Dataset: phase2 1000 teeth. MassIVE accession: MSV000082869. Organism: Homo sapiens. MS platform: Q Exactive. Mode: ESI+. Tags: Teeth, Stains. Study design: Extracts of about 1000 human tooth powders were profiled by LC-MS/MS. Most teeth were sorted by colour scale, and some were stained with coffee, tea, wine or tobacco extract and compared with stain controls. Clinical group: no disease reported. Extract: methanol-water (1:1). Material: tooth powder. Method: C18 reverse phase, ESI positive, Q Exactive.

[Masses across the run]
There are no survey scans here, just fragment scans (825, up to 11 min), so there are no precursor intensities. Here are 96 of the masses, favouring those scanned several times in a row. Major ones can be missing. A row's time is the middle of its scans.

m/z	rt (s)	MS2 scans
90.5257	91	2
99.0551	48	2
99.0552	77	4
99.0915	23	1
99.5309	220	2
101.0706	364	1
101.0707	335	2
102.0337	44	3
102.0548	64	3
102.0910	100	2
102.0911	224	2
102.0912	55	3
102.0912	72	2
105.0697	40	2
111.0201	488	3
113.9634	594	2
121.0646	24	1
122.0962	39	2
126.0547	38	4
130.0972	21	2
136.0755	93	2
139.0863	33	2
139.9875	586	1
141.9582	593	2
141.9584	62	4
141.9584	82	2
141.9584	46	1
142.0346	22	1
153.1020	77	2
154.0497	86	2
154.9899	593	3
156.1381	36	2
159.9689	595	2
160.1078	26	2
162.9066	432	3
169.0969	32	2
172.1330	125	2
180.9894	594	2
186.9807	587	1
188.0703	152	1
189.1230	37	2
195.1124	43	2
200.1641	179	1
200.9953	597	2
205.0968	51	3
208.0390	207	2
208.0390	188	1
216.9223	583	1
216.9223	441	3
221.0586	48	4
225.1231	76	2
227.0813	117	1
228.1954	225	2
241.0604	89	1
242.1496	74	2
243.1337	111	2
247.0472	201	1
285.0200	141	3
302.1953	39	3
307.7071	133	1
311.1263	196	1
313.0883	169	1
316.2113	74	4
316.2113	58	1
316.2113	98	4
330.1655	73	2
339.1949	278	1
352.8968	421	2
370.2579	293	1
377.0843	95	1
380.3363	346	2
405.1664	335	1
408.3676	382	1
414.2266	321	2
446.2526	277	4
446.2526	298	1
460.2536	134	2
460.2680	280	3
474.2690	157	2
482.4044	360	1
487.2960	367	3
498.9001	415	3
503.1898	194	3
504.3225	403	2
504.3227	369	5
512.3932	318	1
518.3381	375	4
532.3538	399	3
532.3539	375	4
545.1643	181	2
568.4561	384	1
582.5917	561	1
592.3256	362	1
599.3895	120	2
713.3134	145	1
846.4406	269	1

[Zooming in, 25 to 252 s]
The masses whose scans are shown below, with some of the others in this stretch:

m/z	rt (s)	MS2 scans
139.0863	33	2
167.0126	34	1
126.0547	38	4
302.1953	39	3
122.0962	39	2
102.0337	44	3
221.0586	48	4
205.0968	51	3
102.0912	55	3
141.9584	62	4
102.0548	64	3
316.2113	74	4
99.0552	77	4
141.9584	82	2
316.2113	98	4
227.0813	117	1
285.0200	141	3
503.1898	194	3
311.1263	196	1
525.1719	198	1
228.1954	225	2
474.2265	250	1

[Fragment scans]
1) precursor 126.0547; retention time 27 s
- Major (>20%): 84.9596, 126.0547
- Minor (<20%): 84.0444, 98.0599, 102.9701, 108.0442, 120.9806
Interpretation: Ion formula C6H8NO2+; adduct and structure open.

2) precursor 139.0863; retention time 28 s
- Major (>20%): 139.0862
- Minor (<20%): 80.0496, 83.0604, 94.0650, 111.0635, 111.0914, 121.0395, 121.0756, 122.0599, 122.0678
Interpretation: Likely formula C7H10N2O ([M+H]+, ion C7H11N2O+).

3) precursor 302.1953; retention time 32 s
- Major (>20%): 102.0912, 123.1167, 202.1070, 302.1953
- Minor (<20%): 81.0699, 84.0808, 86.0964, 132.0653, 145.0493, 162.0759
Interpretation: Tentatively CC1(C)CC(OC(=O)CCC(=O)O)CC(C)(C)N1CCO (C15H27NO5, [M+H]+).
Possible structures for C15H27NO5 [M+H]+ (probability): 0.54 CC1(C)CC(OC(=O)CCC(=O)O)CC(C)(C)N1CCO; 0.07 CC1(C)CC(O)CC(C)(C)N1CCOC(=O)CCC(=O)O; 0.03 CCON1C(C)(C)CC(OC(=O)CCC(=O)O)CC1(C)C; 0.36 something else
Peak formulas, by exact mass: 302.1953 C15H28NO5+ (precursor); 202.1070 C9H16NO4+; 162.0759 C6H12NO4+; 145.0493 C6H9O4+; 132.0653 C5H10NO3+; 123.1167 C9H15+; 102.0912 C5H12NO+; 86.0964 C5H12N+; 84.0808 C5H10N+; 81.0699 C6H9+

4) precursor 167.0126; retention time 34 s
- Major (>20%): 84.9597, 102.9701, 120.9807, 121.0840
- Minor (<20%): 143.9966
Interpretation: Reads as inorganic or metal-containing ion.

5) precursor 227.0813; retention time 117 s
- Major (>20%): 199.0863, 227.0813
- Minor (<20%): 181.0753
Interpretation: Likely formula C13H10N2O2 ([M+H]+, ion C13H11N2O2+).
Peak formulas, by exact mass: 227.0813 C13H11N2O2+ (precursor); 199.0863 C12H11N2O+; 181.0753 C12H9N2+

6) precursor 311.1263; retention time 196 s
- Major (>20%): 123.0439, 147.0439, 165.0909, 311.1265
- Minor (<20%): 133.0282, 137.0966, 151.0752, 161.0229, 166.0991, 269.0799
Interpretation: Precursor loses C3H6 to 269.0799. Ranked ion formulas (unconfirmed): C19H19O4+, score 0.72; C14H20ClN4O2+, score 0.13; C11H23N2O6S+, score 0.12. If C19H19O4+: assigned ions: 269.0799 C16H13O4+, 165.0909 C10H13O2+, 161.0229 C9H5O3+, 151.0752 C9H11O2+, 147.0439 C9H7O2+, 137.0966 C9H13O+, 133.0282 C8H5O2+, 123.0439 C7H7O2+.

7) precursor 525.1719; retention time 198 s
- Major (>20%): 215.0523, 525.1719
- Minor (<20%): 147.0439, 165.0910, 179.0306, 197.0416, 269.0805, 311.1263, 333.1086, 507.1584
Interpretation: Likely formula C26H30O10 ([M+Na]+, ion C26H30NaO10+).
Peak formulas, by exact mass: 525.1719 C26H30NaO10+ (precursor); 333.1086 C19H18NaO4+; 269.0805 C16H13O4+; 215.0523 C7H12NaO6+; 197.0416 C7H10NaO5+; 179.0306 C7H8NaO4+; 165.0910 C10H13O2+; 147.0439 C9H7O2+

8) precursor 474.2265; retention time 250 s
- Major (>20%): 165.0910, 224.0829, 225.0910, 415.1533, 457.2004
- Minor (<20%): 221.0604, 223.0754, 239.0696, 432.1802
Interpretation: Tentative composition C29H32NO5+.
Peak formulas, by exact mass: 457.2004 C29H29O5+; 432.1802 C26H26NO5+; 415.1533 C26H23O5+; 239.0696 C15H11O3+; 225.0910 C15H13O2+; 224.0829 C15H12O2+•; 223.0754 C15H11O2+; 221.0604 C15H9O2+; 165.0910 C10H13O2+

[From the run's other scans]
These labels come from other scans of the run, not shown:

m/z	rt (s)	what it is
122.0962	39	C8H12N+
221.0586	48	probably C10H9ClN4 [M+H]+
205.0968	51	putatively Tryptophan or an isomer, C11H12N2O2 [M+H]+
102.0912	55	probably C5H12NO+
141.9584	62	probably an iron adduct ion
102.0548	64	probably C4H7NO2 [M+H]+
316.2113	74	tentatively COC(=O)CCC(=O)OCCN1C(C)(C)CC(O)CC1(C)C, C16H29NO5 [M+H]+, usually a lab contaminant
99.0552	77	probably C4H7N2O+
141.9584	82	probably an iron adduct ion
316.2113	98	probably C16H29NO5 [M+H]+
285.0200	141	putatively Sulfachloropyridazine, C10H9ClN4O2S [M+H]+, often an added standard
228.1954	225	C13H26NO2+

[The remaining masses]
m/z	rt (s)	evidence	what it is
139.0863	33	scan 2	probably C7H10N2O [M+H]+
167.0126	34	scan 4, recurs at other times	probably an inorganic or metal-containing ion (perhaps background, or a peak's tail)
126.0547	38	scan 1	probably C6H8NO2+
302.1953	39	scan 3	tentatively CC1(C)CC(OC(=O)CCC(=O)O)CC(C)(C)N1CCO, C15H27NO5 [M+H]+, usually a lab contaminant
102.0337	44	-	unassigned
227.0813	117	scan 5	probably C13H10N2O2 [M+H]+
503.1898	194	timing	probably [M+H]+ of the molecule that gives 525.1719 (C26H30O10)
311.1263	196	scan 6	unassigned
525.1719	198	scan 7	probably C26H30O10 [M+Na]+
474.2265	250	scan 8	tentatively C29H32NO5+

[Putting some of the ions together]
- At 198 s, 2 masses probably come from one molecule, C26H30O10: 525.1719 [M+Na]+ and 503.1898 [M+H]+.